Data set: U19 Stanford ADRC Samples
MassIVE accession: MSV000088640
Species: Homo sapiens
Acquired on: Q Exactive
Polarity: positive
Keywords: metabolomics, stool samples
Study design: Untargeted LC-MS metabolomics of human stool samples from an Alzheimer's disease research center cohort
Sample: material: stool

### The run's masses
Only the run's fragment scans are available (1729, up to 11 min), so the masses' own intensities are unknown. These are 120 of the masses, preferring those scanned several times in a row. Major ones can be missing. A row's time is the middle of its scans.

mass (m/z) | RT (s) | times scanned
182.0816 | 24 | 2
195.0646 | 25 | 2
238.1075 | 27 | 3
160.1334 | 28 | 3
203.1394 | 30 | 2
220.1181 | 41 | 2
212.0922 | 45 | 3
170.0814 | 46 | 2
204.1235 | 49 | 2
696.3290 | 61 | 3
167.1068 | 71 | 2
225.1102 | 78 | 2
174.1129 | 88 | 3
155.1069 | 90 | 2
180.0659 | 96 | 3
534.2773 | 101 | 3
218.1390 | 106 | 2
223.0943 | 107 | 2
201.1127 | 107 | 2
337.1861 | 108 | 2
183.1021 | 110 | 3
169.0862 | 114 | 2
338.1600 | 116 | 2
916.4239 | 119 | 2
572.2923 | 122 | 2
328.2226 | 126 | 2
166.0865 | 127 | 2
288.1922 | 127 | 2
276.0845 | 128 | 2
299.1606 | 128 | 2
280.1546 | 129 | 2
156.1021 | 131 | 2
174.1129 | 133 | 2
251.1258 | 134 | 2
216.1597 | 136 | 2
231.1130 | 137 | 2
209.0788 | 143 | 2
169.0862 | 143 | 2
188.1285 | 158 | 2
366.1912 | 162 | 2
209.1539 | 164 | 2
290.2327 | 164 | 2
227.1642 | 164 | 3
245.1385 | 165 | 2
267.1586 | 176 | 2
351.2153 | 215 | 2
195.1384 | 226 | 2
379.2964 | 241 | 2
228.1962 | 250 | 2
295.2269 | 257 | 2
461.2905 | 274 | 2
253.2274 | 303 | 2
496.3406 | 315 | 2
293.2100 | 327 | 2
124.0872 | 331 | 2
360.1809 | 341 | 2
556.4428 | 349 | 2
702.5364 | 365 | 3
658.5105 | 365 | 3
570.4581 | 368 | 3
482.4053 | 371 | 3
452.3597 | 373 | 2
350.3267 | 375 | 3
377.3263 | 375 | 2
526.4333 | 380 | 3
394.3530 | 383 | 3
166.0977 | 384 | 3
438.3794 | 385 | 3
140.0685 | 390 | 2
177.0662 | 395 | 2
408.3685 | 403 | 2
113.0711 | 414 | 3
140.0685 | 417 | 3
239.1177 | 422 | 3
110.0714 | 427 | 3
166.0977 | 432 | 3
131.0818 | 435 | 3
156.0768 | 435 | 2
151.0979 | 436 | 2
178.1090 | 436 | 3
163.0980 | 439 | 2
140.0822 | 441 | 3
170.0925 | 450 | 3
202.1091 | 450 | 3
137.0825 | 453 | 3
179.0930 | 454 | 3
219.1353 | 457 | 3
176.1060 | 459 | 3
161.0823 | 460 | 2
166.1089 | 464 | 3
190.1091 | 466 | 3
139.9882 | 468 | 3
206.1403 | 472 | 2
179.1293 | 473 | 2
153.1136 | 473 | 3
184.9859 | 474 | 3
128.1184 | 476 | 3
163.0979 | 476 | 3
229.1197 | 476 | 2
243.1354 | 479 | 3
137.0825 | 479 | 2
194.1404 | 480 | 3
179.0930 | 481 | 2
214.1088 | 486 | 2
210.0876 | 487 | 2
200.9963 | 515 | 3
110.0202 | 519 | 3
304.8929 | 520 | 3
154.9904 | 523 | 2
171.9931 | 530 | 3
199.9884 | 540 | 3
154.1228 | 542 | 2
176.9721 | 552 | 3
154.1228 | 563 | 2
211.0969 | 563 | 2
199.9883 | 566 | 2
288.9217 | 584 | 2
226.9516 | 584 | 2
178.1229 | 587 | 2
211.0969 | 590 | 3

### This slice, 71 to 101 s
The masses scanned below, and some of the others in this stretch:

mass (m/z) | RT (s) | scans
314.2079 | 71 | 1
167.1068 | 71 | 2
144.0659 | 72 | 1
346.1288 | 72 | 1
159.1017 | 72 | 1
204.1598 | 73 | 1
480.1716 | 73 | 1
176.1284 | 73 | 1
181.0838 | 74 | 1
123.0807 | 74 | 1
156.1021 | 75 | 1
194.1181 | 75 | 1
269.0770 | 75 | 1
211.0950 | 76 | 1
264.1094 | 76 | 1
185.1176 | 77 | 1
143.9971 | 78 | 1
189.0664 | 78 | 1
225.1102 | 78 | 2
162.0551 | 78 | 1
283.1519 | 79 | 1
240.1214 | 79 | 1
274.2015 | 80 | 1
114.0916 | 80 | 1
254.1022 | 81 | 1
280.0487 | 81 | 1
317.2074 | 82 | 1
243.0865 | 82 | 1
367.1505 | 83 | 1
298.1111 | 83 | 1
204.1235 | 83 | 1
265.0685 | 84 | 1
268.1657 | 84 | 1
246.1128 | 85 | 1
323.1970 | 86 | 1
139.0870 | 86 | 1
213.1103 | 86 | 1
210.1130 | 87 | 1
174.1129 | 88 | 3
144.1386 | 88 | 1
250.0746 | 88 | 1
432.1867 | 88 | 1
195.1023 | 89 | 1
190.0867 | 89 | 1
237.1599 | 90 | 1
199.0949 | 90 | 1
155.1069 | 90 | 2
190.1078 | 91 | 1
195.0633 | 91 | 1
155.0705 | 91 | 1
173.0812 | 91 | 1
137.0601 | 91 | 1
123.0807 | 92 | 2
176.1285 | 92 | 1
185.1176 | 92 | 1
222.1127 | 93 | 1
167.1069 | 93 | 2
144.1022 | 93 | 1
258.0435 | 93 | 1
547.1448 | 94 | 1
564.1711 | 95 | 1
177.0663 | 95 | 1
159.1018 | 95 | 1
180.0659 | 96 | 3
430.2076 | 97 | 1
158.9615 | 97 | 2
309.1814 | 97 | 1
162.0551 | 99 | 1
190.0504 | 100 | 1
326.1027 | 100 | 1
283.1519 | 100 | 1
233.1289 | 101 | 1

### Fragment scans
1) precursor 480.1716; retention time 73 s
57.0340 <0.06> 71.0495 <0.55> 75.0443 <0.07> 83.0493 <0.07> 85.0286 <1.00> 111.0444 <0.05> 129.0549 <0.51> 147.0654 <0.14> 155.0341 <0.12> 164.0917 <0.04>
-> Ion C19H30NO13+, likely [M+NH4]+ of C19H26O13; structure open. Estimated probability 1.00. Class: Organooxygen compounds.
Annotated peaks: 164.0917: C6H14NO4+; 155.0341: C7H7O4+; 147.0654: C6H11O4+; 129.0549: C6H9O3+; 111.0444: C6H7O2+; 85.0286: C4H5O2+; 83.0493: C5H7O+; 75.0443: C3H7O2+; 71.0495: C4H7O+; 57.0340: C3H5O+

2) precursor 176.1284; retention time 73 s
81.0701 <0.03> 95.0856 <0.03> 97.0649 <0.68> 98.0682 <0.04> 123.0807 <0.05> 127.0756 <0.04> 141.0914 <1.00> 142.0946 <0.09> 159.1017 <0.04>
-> Ion C8H18NO3+, likely [M+NH4]+ of C8H14O3; structure open. Estimated probability 0.94.
Annotated peaks: 159.1017: C8H15O3+ (loss of NH3); 141.0914: C8H13O2+ (loss of H2O + NH3); 127.0756: C7H11O2+; 123.0807: C8H11O+ (loss of 2 H2O + NH3); 97.0649: C6H9O+

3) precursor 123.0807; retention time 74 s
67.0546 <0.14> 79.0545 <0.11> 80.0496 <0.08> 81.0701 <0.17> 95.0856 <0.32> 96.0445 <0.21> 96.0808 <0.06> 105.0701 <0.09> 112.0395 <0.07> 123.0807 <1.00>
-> Composition C8H11O+; not identified further. Estimated probability 0.99.
Annotated peaks: 123.0807: C8H11O+ (precursor); 105.0701: C8H9+ (loss of H2O); 95.0856: C7H11+ (loss of CO); 81.0701: C6H9+ (loss of C2H2O); 79.0545: C6H7+ (loss of C2H4O); 67.0546: C5H7+ (loss of C3H4O)

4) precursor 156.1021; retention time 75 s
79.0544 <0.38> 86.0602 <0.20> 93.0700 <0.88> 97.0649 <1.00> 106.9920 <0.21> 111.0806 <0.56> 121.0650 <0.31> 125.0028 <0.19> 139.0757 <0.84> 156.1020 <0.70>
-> Composition C8H14NO2+; not identified further. Estimated probability 0.99.
Annotated peaks: 156.1020: C8H14NO2+ (precursor); 139.0757: C8H11O2+ (loss of NH3); 121.0650: C8H9O+ (loss of H2O + NH3); 111.0806: C7H11O+ (loss of CH3NO); 97.0649: C6H9O+ (loss of C2H5NO); 93.0700: C7H9+ (loss of CH5NO2); 86.0602: C4H8NO+ (loss of C4H6O); 79.0544: C6H7+ (loss of C2H7NO2)

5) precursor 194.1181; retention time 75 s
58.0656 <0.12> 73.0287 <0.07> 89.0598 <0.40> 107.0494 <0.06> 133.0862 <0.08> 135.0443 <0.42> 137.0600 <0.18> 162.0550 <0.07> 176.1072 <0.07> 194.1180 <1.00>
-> Composition C11H16NO2+; not identified further. Estimated probability 0.98.
Annotated peaks: 194.1180: C11H16NO2+ (precursor); 176.1072: C11H14NO+ (loss of H2O); 137.0600: C8H9O2+ (loss of C3H7N); 135.0443: C8H7O2+ (loss of C3H9N); 107.0494: C7H7O+ (loss of C4H9NO); 73.0287: C3H5O2+; 58.0656: C3H8N+

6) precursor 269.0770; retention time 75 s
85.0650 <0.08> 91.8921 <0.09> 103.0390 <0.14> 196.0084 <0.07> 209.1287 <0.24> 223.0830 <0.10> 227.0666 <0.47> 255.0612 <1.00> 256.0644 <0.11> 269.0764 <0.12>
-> Tentative composition C11H13N2O6+. This ion alone may not settle the call. Estimated probability 0.55.
Annotated peaks: 269.0764: C11H13N2O6+ (precursor); 255.0612: C10H11N2O6+ (loss of CH2); 227.0666: C9H11N2O5+ (loss of C2H2O); 103.0390: C4H7O3+; 85.0650: C5H9O+

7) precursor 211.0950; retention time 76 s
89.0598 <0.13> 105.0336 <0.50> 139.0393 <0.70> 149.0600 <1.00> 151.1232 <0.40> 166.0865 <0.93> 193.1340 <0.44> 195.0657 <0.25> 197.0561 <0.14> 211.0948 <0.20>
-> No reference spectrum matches. No formula scored well. By mass alone: 139.0393 C7H7O3+, 89.0598 C4H9O2+.

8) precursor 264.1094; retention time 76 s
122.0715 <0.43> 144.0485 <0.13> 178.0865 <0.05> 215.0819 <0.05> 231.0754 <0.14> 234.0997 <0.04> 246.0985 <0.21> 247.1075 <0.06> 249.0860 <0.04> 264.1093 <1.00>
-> Ion C11H14N5O3+, likely [M+H]+ of C11H13N5O3; structure open. Estimated probability 0.81.
Annotated peaks: 264.1093: C11H14N5O3+ (precursor); 247.1075: C11H13N5O2+•; 246.0985: C11H12N5O2+ (loss of H2O); 234.0997: C10H12N5O2+ (loss of CH2O); 231.0754: C10H9N5O2+•; 122.0715: C6H8N3+

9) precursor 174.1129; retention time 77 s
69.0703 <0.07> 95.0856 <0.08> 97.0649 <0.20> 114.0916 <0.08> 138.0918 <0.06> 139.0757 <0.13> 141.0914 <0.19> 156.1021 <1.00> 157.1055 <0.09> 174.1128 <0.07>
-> Composition C8H16NO3+; not identified further. Estimated probability 0.94.
Annotated peaks: 174.1128: C8H16NO3+ (precursor); 156.1021: C8H14NO2+ (loss of H2O); 139.0757: C8H11O2+ (loss of H2O + NH3); 138.0918: C8H12NO+ (loss of 2 H2O); 114.0916: C6H12NO+ (loss of C2H4O2); 97.0649: C6H9O+ (loss of C2H7NO2); 95.0856: C7H11+ (loss of CH5NO3); 69.0703: C5H9+

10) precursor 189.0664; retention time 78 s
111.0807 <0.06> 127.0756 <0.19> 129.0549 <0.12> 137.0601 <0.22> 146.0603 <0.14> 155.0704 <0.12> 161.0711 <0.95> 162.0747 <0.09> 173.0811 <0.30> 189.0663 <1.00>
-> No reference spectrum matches. No formula scored well. Precursor loses CO to 161.0711, HNCO to 146.0603. By mass alone: 127.0756 C7H11O2+, 111.0807 C7H11O+.

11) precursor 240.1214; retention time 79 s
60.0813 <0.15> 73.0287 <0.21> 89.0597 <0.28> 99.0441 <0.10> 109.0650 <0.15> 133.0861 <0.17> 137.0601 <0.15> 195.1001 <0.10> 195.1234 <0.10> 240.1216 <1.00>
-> Tentative composition C10H19NNaO4+. This ion alone may not settle the call. Estimated probability 0.79.
Annotated peaks: 240.1216: C10H19NNaO4+ (precursor); 195.1001: C9H16NaO3+ (loss of CH3NO); 137.0601: C8H9O2+; 133.0861: C6H13O3+; 109.0650: C7H9O+; 99.0441: C5H7O2+; 89.0597: C4H9O2+; 73.0287: C3H5O2+; 60.0813: C3H10N+

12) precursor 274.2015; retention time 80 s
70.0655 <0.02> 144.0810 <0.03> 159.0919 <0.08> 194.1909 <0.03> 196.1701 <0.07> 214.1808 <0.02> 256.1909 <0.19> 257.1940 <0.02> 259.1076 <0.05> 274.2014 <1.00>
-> Ion C14H28NO4+, likely [M+H]+ of C14H27NO4; structure open. Estimated probability 0.92.
Annotated peaks: 274.2014: C14H28NO4+ (precursor); 256.1909: C14H26NO3+ (loss of H2O); 214.1808: C12H24NO2+ (loss of C2H4O2); 196.1701: C12H22NO+ (loss of C2H6O3); 194.1909: C13H24N+ (loss of CH4O4); 144.0810: C10H10N+; 70.0655: C4H8N+
Chance of each structure for C14H27NO4 [M+H]+: CC1NC(CCCCCC(O)CC(=O)O)CCC1O (in silico): 0.11; something else: 0.89

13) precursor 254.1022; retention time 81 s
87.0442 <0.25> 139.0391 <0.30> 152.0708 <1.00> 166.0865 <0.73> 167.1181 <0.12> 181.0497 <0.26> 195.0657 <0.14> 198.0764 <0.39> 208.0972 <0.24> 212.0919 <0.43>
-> Ion C12H16NO5+, likely [M+H]+ of C12H15NO5; structure open. Estimated probability 0.99.
Annotated peaks: 212.0919: C10H14NO4+ (loss of C2H2O); 208.0972: C11H14NO3+ (loss of CH2O2); 198.0764: C9H12NO4+ (loss of C3H4O); 195.0657: C10H11O4+ (loss of C2H5NO); 181.0497: C9H9O4+ (loss of C3H7NO); 166.0865: C9H12NO2+ (loss of C3H4O3); 152.0708: C8H10NO2+; 139.0391: C7H7O3+; 87.0442: C4H7O2+
Chance of each structure for C12H15NO5 [M+H]+: 3-(3,4-dihydroxyphenyl)-2-(propanoylamino)propanoic acid, CCC(=O)NC(Cc1ccc(O)c(O)c1)C(=O)O (in silico): 0.19; something else: 0.81

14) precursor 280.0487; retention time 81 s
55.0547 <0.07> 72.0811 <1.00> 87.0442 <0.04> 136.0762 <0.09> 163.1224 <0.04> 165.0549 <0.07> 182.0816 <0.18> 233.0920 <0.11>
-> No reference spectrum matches. Tentative formulas, best first: C9H14NO7S+ 0.77; C12H11ClN3O3+ 0.09. Top candidate: [M+H]+ of C9H13NO7S. Under C9H14NO7S+: assigned ions: 182.0816 C9H12NO3+, 136.0762 C8H10NO+, 87.0442 C4H7O2+, 72.0811 C4H10N+, 55.0547 C4H7+.

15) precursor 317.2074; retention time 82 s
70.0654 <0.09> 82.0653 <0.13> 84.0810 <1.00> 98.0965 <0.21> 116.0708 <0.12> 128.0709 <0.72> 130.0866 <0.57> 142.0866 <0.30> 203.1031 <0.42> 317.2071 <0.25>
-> Ion C15H29N2O5+, likely [M+H]+ of C15H28N2O5; structure open. Estimated probability 0.87.
Annotated peaks: 317.2071: C15H29N2O5+ (precursor); 203.1031: C8H15N2O4+; 142.0866: C7H12NO2+; 130.0866: C6H12NO2+; 128.0709: C6H10NO2+; 116.0708: C5H10NO2+; 98.0965: C6H12N+; 84.0810: C5H10N+; 82.0653: C5H8N+; 70.0654: C4H8N+

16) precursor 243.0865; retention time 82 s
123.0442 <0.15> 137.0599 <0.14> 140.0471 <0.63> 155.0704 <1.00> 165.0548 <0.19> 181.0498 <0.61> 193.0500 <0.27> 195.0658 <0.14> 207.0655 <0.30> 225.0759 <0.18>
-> Ion C11H15O6+, likely [M+H]+ of C11H14O6; structure open. Estimated probability 0.98. Class: Organooxygen compounds.
Annotated peaks: 225.0759: C11H13O5+ (loss of H2O); 207.0655: C11H11O4+ (loss of 2 H2O); 195.0658: C10H11O4+ (loss of CH4O2); 193.0500: C10H9O4+; 181.0498: C9H9O4+ (loss of C2H6O2); 165.0548: C9H9O3+ (loss of C2H6O3); 155.0704: C8H11O3+ (loss of C3H4O3); 140.0471: C7H8O3+•; 137.0599: C8H9O2+; 123.0442: C7H7O2+
Chance of each structure for C11H14O6 [M+H]+: 2,3-dihydroxy-1-(4-hydroxy-3,5-dimethoxyphenyl)propan-1-one, COc1cc(C(=O)C(O)CO)cc(OC)c1O: 0.48; methyl 2-hydroxy-2-(4-hydroxy-3,5-dimethoxyphenyl)acetate, COC(=O)C(O)c1cc(OC)c(O)c(OC)c1: 0.04; something else: 0.48

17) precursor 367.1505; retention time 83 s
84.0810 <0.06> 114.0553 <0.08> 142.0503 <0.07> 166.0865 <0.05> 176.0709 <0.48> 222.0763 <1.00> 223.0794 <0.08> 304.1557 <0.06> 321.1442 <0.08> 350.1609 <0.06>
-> Ion C17H23N2O7+, likely [M+H]+ of C17H22N2O7; structure open. Estimated probability 0.83.
Annotated peaks: 321.1442: C16H21N2O5+ (loss of CH2O2); 222.0763: C11H12NO4+; 176.0709: C10H10NO2+; 166.0865: C9H12NO2+; 142.0503: C6H8NO3+; 114.0553: C5H8NO2+; 84.0810: C5H10N+

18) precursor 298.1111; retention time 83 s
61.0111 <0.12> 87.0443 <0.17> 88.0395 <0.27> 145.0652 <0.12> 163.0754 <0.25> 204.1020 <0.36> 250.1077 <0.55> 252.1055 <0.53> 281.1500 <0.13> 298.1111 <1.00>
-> [M+H]+ of C14H19NO4S; a weak lead is CSCCC(NC(Cc1ccccc1)C(=O)O)C(=O)O or something close to it. Estimated probability 0.58.
Annotated peaks: 298.1111: C14H20NO4S+ (precursor); 252.1055: C13H18NO2S+ (loss of CH2O2); 250.1077: C13H16NO4+ (loss of CH4S); 204.1020: C12H14NO2+ (loss of C2H6O2S); 163.0754: C10H11O2+; 145.0652: C10H9O+; 88.0395: C3H6NO2+; 87.0443: C4H7O2+; 61.0111: C2H5S+
Chance of each structure for C14H19NO4S [M+H]+: CSCCC(NC(Cc1ccccc1)C(=O)O)C(=O)O: 0.31; something else: 0.69

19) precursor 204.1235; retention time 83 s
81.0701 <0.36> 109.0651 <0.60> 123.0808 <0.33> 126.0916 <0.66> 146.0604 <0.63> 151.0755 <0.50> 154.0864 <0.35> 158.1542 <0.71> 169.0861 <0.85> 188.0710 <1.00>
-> Composition C9H18NO4+; not identified further. Estimated probability 0.93.
Annotated peaks: 169.0861: C9H13O3+ (loss of H2O + NH3); 154.0864: C8H12NO2+; 151.0755: C9H11O2+ (loss of 2 H2O + NH3); 126.0916: C7H12NO+ (loss of C2H6O3); 123.0808: C8H11O+; 109.0651: C7H9O+; 81.0701: C6H9+

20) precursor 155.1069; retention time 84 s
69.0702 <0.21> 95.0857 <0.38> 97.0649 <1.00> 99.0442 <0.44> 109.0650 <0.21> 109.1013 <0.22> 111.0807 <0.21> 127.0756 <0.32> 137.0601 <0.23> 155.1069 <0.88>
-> Composition C9H15O2+; not identified further. Estimated probability 1.00.
Annotated peaks: 155.1069: C9H15O2+ (precursor); 127.0756: C7H11O2+ (loss of C2H4); 111.0807: C7H11O+ (loss of C2H4O); 109.1013: C8H13+ (loss of CH2O2); 109.0650: C7H9O+ (loss of C2H6O); 99.0442: C5H7O2+ (loss of C4H8); 97.0649: C6H9O+ (loss of C3H6O); 95.0857: C7H11+ (loss of C2H4O2); 69.0702: C5H9+ (loss of C4H6O2)

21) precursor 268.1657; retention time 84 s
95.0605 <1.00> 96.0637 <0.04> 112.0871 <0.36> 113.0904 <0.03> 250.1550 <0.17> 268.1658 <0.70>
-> Ion C13H22N3O3+, likely [M+H]+ of C13H21N3O3; structure open. Estimated probability 0.98.
Annotated peaks: 268.1658: C13H22N3O3+ (precursor); 250.1550: C13H20N3O2+ (loss of H2O); 112.0871: C5H10N3+; 95.0605: C5H7N2+
Chance of each structure for C13H21N3O3 [M+H]+: O=C(O)CCCCCCC(=O)NCCc1cnc[nH]1 (in silico): 0.18; something else: 0.82

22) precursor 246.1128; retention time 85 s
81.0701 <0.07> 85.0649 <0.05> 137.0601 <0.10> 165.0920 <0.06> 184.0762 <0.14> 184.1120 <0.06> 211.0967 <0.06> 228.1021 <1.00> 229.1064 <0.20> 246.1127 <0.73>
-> Composition C14H16NO3+; not identified further. Estimated probability 0.98.
Annotated peaks: 246.1127: C14H16NO3+ (precursor); 228.1021: C14H14NO2+ (loss of H2O); 184.1120: C13H14N+ (loss of CH2O3); 184.0762: C12H10NO+ (loss of C2H6O2); 165.0920: C10H13O2+ (loss of C4H3NO); 137.0601: C8H9O2+; 85.0649: C5H9O+; 81.0701: C6H9+

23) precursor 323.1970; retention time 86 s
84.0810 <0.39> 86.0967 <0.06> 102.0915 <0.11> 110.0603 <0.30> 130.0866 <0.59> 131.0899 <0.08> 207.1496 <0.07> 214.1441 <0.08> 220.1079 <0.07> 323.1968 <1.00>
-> Tentative composition C17H27N2O4+. Estimated probability 0.73.
Annotated peaks: 323.1968: C17H27N2O4+ (precursor); 214.1441: C11H20NO3+; 207.1496: C12H19N2O+; 130.0866: C6H12NO2+; 110.0603: C6H8NO+; 102.0915: C5H12NO+; 86.0967: C5H12N+; 84.0810: C5H10N+

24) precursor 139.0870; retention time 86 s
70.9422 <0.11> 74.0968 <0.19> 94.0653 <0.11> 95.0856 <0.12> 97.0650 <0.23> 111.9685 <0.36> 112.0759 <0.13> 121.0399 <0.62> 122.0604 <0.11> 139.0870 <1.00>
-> Tentative composition C7H11N2O+.

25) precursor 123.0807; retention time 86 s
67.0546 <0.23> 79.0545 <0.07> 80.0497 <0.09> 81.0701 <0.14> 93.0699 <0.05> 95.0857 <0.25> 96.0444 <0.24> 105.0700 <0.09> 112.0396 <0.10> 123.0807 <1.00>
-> Composition C8H11O+; not identified further. Estimated probability 0.99.
Annotated peaks: 123.0807: C8H11O+ (precursor); 105.0700: C8H9+ (loss of H2O); 95.0857: C7H11+ (loss of CO); 93.0699: C7H9+ (loss of CH2O); 81.0701: C6H9+ (loss of C2H2O); 79.0545: C6H7+ (loss of C2H4O); 67.0546: C5H7+ (loss of C3H4O)

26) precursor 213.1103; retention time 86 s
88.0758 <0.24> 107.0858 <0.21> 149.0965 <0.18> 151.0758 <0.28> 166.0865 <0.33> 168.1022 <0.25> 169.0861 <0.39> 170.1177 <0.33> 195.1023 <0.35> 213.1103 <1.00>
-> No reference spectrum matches. No formula scored well. By mass alone: 88.0758 C4H10NO+.

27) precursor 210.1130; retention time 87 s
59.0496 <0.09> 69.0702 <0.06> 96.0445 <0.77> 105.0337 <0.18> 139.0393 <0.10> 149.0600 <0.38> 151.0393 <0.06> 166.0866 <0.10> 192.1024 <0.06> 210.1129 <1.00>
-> Composition C11H16NO3+; not identified further. Estimated probability 0.96.
Annotated peaks: 210.1129: C11H16NO3+ (precursor); 192.1024: C11H14NO2+ (loss of H2O); 166.0866: C9H12NO2+ (loss of C2H4O); 151.0393: C8H7O3+ (loss of C3H9N); 149.0600: C9H9O2+ (loss of C2H7NO); 139.0393: C7H7O3+ (loss of C4H9N); 105.0337: C7H5O+; 96.0445: C5H6NO+; 69.0702: C5H9+; 59.0496: C3H7O+
Chance of each structure for C11H15NO3 [M+H]+: N,N-bis(2-hydroxyethyl)benzamide, O=C(c1ccccc1)N(CCO)CCO: 0.21; something else: 0.79

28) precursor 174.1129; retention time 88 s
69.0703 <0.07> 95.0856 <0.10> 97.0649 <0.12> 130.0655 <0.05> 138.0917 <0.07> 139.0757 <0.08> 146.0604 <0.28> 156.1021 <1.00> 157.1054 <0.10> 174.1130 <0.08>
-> Ion C8H16NO3+, likely [M+H]+ of C8H15NO3; structure open. Estimated probability 0.77.
Annotated peaks: 174.1130: C8H16NO3+ (precursor); 156.1021: C8H14NO2+ (loss of H2O); 139.0757: C8H11O2+ (loss of H2O + NH3); 138.0917: C8H12NO+ (loss of 2 H2O); 97.0649: C6H9O+ (loss of C2H7NO2); 95.0856: C7H11+ (loss of CH5NO3); 69.0703: C5H9+

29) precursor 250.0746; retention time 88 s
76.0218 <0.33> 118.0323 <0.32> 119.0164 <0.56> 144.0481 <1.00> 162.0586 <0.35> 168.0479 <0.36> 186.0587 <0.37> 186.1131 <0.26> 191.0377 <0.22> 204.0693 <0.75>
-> Ion C9H16NO5S+, likely [M+H]+ of C9H15NO5S; structure open. Estimated probability 0.96.
Annotated peaks: 204.0693: C8H14NO3S+ (loss of CH2O2); 191.0377: C7H11O4S+ (loss of C2H5NO); 186.1131: C9H16NO3+ (loss of O2S); 186.0587: C8H12NO2S+ (loss of CH2O2 + H2O); 168.0479: C8H10NOS+; 162.0586: C6H12NO2S+ (loss of C3H4O3); 144.0481: C6H10NOS+; 119.0164: C4H7O2S+; 118.0323: C4H8NOS+; 76.0218: C2H6NS+
Chance of each structure for C9H15NO5S [M+H]+: CC(=O)NC(CSCC(C)C(=O)O)C(=O)O: 0.35; 3-[(2R)-2-acetamido-2-carboxyethyl]sulfanylbutanoic acid, CC(=O)NC(CSC(C)CC(=O)O)C(=O)O: 0.26; something else: 0.39

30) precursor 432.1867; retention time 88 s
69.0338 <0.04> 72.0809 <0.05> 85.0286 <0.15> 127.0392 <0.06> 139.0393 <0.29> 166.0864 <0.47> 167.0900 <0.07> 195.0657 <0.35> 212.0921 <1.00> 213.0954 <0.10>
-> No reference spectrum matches. No formula scored well. By mass alone: 139.0393 C7H7O3+, 127.0392 C6H7O3+, 85.0286 C4H5O2+.

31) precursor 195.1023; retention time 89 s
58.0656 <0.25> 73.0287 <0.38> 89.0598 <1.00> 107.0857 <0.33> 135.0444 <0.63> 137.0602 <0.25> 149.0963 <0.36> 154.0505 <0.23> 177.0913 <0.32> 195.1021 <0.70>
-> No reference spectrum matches. No formula scored well. Precursor loses H2O to 177.0913, CH2O2 to 149.0963. By mass alone: 149.0963 C10H13O+, 137.0602 C8H9O2+, 107.0857 C8H11+, 89.0598 C4H9O2+, 73.0287 C3H5O2+, 58.0656 C3H8N+. Commonly read as 89.0598 (polyethylene glycol unit), though other structures fit.

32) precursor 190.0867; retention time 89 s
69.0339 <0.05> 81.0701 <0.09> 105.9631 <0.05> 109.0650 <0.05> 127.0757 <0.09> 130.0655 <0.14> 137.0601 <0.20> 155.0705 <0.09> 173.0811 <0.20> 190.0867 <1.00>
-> Ion C11H12NO2+, likely [M+H]+ of C11H11NO2; structure open. This scan alone may not settle the call. Estimated probability 0.89.
Annotated peaks: 190.0867: C11H12NO2+ (precursor); 137.0601: C8H9O2+ (loss of C3H3N); 130.0655: C9H8N+ (loss of C2H4O2); 109.0650: C7H9O+ (loss of C4H3NO); 81.0701: C6H9+; 69.0339: C4H5O+

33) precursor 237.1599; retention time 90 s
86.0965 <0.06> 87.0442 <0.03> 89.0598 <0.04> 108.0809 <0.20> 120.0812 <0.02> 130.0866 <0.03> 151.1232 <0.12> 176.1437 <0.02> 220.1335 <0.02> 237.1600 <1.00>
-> Composition C13H21N2O2+; not identified further. Estimated probability 1.00.
Annotated peaks: 237.1600: C13H21N2O2+ (precursor); 220.1335: C13H18NO2+ (loss of NH3); 176.1437: C12H18N+ (loss of CH3NO2); 151.1232: C9H15N2+ (loss of C4H6O2); 130.0866: C6H12NO2+; 120.0812: C8H10N+; 108.0809: C7H10N+; 87.0442: C4H7O2+; 86.0965: C5H12N+
Chance of each structure for C13H17NO2 [M+NH4]+: Pethidinic acid, CN1CCC(C(=O)O)(c2ccccc2)CC1: 0.17; something else: 0.83

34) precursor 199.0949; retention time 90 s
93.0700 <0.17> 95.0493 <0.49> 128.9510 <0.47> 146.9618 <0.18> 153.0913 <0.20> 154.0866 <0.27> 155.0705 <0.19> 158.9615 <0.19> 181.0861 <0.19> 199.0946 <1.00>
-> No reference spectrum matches. No formula scored well. By mass alone: 155.0705 C8H11O3+, 154.0866 C8H12NO2+, 95.0493 C6H7O+, 93.0700 C7H9+.

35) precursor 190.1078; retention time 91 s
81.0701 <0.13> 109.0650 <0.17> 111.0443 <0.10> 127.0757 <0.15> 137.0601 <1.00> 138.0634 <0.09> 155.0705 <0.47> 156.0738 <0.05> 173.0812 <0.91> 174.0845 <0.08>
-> Composition C8H16NO4+; not identified further. Estimated probability 1.00.
Annotated peaks: 173.0812: C8H13O4+ (loss of NH3); 155.0705: C8H11O3+ (loss of H2O + NH3); 137.0601: C8H9O2+ (loss of 2 H2O + NH3); 127.0757: C7H11O2+ (loss of CH5NO2); 111.0443: C6H7O2+; 109.0650: C7H9O+; 81.0701: C6H9+

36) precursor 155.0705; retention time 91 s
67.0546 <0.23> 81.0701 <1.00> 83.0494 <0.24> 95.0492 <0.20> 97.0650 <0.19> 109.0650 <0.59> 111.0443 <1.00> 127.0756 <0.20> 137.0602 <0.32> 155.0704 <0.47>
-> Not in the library, but it fragments like 2-(hydroxymethyl)benzoic acid (O=C(O)c1ccccc1CO) offset by +2.0157 = +H2. That gives C8H10O3 ([M+H]+). The formula is firmer than the structure.
Annotated peaks: 155.0704: C8H11O3+ (precursor); 137.0602: C8H9O2+ (loss of H2O); 127.0756: C7H11O2+ (loss of CO); 111.0443: C6H7O2+ (loss of C2H4O); 109.0650: C7H9O+ (loss of CH2O2); 97.0650: C6H9O+ (loss of C2H2O2); 95.0492: C6H7O+ (loss of C2H4O2); 83.0494: C5H7O+ (loss of C3H4O2); 81.0701: C6H9+ (loss of C2H2O3); 67.0546: C5H7+ (loss of C3H4O3)

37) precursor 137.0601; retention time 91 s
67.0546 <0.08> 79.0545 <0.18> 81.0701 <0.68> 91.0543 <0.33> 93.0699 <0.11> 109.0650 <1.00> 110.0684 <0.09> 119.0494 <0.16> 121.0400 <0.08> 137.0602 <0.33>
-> Comes out with scan 36, and the two masses fit one molecule, C8H10O3, as [M+H]+ there and [M+H-H2O]+ here. So this ion is probably C8H9O2+.
Annotated peaks: 137.0602: C8H9O2+ (precursor); 119.0494: C8H7O+ (loss of H2O); 109.0650: C7H9O+ (loss of CO); 93.0699: C7H9+ (loss of CO2); 91.0543: C7H7+ (loss of CH2O2); 81.0701: C6H9+ (loss of C2O2); 79.0545: C6H7+ (loss of C2H2O2); 67.0546: C5H7+ (loss of C3H2O2)

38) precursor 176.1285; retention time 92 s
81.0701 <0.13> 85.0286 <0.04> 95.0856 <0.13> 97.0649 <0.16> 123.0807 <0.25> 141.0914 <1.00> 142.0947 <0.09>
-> Ion C8H18NO3+, likely [M+NH4]+ of C8H14O3; structure open. Estimated probability 0.92.
Annotated peaks: 141.0914: C8H13O2+ (loss of H2O + NH3); 123.0807: C8H11O+ (loss of 2 H2O + NH3); 97.0649: C6H9O+; 95.0856: C7H11+; 81.0701: C6H9+

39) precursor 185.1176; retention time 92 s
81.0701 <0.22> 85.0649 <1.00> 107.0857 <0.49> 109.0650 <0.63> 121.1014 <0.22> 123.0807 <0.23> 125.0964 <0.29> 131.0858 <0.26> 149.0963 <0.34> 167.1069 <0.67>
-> Ion C10H17O3+, likely [M+H]+ of C10H16O3; structure open. Estimated probability 0.88.
Annotated peaks: 167.1069: C10H15O2+ (loss of H2O); 149.0963: C10H13O+ (loss of 2 H2O); 131.0858: C10H11+ (loss of 3 H2O); 125.0964: C8H13O+ (loss of C2H4O2); 123.0807: C8H11O+ (loss of C2H6O2); 121.1014: C9H13+ (loss of CH2O2 + H2O); 109.0650: C7H9O+ (loss of C3H8O2); 107.0857: C8H11+ (loss of C2H6O3); 85.0649: C5H9O+; 81.0701: C6H9+
Chance of each structure for C10H16O3 [M+H]+: 3-isopropenyl-6-oxoheptanoic acid, C=C(C)C(CCC(C)=O)CC(=O)O: 0.14; something else: 0.86

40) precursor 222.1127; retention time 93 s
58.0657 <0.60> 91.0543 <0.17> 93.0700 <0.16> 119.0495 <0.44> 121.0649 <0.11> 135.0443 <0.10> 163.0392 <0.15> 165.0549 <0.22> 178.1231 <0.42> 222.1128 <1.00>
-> Composition C12H16NO3+; not identified further. Estimated probability 1.00.
Annotated peaks: 222.1128: C12H16NO3+ (precursor); 178.1231: C11H16NO+ (loss of CO2); 165.0549: C9H9O3+ (loss of C3H7N); 163.0392: C9H7O3+ (loss of C3H9N); 135.0443: C8H7O2+ (loss of C4H9NO); 121.0649: C8H9O+; 119.0495: C8H7O+; 93.0700: C7H9+; 91.0543: C7H7+; 58.0657: C3H8N+

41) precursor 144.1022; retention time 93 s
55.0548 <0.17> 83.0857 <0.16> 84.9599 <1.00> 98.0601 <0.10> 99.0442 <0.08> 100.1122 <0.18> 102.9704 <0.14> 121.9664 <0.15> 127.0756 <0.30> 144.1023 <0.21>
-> Tentative composition C7H14NO2+.

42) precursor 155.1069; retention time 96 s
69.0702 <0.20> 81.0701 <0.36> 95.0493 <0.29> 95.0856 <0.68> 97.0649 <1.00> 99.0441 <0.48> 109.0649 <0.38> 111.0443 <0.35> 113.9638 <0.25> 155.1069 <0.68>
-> Composition C9H15O2+; not identified further. Estimated probability 1.00.
Annotated peaks: 155.1069: C9H15O2+ (precursor); 111.0443: C6H7O2+ (loss of C3H8); 109.0649: C7H9O+ (loss of C2H6O); 99.0441: C5H7O2+ (loss of C4H8); 97.0649: C6H9O+ (loss of C3H6O); 95.0856: C7H11+ (loss of C2H4O2); 95.0493: C6H7O+ (loss of C3H8O); 81.0701: C6H9+ (loss of C3H6O2); 69.0702: C5H9+ (loss of C4H6O2)

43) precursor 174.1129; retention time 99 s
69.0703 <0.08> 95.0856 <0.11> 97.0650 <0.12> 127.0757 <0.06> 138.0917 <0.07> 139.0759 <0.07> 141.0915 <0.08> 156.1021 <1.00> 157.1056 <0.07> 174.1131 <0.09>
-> Composition C8H16NO3+; not identified further. Estimated probability 0.94.
Annotated peaks: 174.1131: C8H16NO3+ (precursor); 156.1021: C8H14NO2+ (loss of H2O); 139.0759: C8H11O2+ (loss of H2O + NH3); 138.0917: C8H12NO+ (loss of 2 H2O); 127.0757: C7H11O2+ (loss of CH5NO); 97.0650: C6H9O+ (loss of C2H7NO2); 95.0856: C7H11+ (loss of CH5NO3); 69.0703: C5H9+

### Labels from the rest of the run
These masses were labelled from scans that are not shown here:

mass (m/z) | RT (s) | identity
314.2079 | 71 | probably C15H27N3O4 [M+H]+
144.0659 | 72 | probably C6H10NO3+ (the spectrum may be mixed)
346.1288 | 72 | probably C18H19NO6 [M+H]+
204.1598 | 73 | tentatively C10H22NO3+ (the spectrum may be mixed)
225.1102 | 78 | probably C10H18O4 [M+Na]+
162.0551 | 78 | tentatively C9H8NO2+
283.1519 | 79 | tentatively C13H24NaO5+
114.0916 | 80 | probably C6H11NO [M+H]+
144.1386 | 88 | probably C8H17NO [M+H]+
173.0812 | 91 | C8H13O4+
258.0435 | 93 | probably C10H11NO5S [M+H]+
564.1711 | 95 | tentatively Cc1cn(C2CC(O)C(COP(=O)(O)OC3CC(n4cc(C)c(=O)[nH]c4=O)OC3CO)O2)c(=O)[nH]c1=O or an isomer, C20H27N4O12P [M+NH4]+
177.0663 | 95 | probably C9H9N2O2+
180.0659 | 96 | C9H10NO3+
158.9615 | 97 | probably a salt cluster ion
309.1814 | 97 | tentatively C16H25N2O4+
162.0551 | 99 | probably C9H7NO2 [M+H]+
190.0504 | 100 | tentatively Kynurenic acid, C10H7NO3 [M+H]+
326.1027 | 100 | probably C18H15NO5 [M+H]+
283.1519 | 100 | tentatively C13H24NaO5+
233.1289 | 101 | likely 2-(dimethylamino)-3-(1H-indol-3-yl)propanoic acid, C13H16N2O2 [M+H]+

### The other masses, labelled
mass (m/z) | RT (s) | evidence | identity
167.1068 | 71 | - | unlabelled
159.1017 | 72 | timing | probably [M+H]+ of the molecule that gives 176.1284 (C8H14O3)
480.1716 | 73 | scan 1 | probably C19H26O13 [M+NH4]+
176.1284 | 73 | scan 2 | probably C8H14O3 [M+NH4]+
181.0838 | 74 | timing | probably [M+Na]+ of the molecule that gives 176.1284 (C8H14O3)
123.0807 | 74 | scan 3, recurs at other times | C8H11O+ (perhaps background, or a peak's tail)
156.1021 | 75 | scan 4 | C8H14NO2+
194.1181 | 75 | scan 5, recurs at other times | C11H16NO2+ (perhaps background, or a peak's tail)
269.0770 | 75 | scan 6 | tentatively C11H13N2O6+
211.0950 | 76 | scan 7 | unlabelled
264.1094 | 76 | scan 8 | probably C11H13N5O3 [M+H]+
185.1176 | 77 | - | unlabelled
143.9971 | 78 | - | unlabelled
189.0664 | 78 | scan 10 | unlabelled
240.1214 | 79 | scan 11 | tentatively C10H19NNaO4+
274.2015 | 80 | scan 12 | probably C14H27NO4 [M+H]+
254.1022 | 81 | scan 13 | probably C12H15NO5 [M+H]+
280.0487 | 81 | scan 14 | unlabelled
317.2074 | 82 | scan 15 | probably C15H28N2O5 [M+H]+
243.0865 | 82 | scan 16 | probably C11H14O6 [M+H]+
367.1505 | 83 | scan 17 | probably C17H22N2O7 [M+H]+
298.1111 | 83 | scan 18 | tentatively CSCCC(NC(Cc1ccccc1)C(=O)O)C(=O)O or an isomer, C14H19NO4S [M+H]+
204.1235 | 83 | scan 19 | C9H18NO4+
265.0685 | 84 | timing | probably [M+Na]+ of the molecule that gives 243.0865 (C11H14O6)
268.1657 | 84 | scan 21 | probably C13H21N3O3 [M+H]+
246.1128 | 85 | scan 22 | C14H16NO3+
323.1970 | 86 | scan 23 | tentatively C17H27N2O4+
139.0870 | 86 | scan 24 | tentatively C7H11N2O+
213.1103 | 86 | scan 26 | unlabelled
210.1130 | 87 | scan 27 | C11H16NO3+
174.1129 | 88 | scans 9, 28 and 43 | probably C8H15NO3 [M+H]+
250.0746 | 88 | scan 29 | probably C9H15NO5S [M+H]+
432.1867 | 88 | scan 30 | unlabelled
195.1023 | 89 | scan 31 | unlabelled
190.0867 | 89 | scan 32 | probably C11H11NO2 [M+H]+
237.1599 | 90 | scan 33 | C13H21N2O2+
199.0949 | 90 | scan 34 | unlabelled
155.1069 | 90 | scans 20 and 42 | C9H15O2+
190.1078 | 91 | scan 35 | C8H16NO4+
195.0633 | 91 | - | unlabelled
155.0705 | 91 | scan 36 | probably C8H10O3 [M+H]+
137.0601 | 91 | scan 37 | C8H9O2+
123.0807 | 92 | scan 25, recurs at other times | C8H11O+ (perhaps background, or a peak's tail)
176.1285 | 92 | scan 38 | probably C8H14O3 [M+NH4]+
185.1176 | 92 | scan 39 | probably C10H16O3 [M+H]+
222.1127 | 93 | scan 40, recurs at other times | C12H16NO3+ (perhaps background, or a peak's tail)
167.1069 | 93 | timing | probably [M+H-H2O]+ of the molecule that gives 185.1176 (C10H16O3)
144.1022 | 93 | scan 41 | tentatively C7H14NO2+
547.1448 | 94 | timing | probably [M+H]+ of the molecule that gives 564.1711 (C20H27N4O12P)
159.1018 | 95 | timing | probably [M+H]+ of the molecule that gives 176.1285 (C8H14O3)
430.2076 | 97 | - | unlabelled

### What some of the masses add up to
- At 73 s, 3 masses probably come from one molecule, C8H14O3: 176.1284 [M+NH4]+, 159.1017 [M+H]+ and 181.0838 [M+Na]+.
- At 82 s, 2 masses probably come from one molecule, C11H14O6: 243.0865 [M+H]+ and 265.0685 [M+Na]+.
- At 92 s, 2 masses probably come from one molecule, C8H14O3: 176.1285 [M+NH4]+ and 159.1018 [M+H]+.
- At 92 s, 2 masses probably come from one molecule, C10H16O3: 185.1176 [M+H]+ and 167.1069 [M+H-H2O]+.
- At 95 s, 2 masses probably come from one molecule, tentatively Cc1cn(C2CC(O)C(COP(=O)(O)OC3CC(n4cc(C)c(=O)[nH]c4=O)OC3CO)O2)c(=O)[nH]c1=O or an isomer (C20H27N4O12P): 564.1711 [M+NH4]+ and 547.1448 [M+H]+.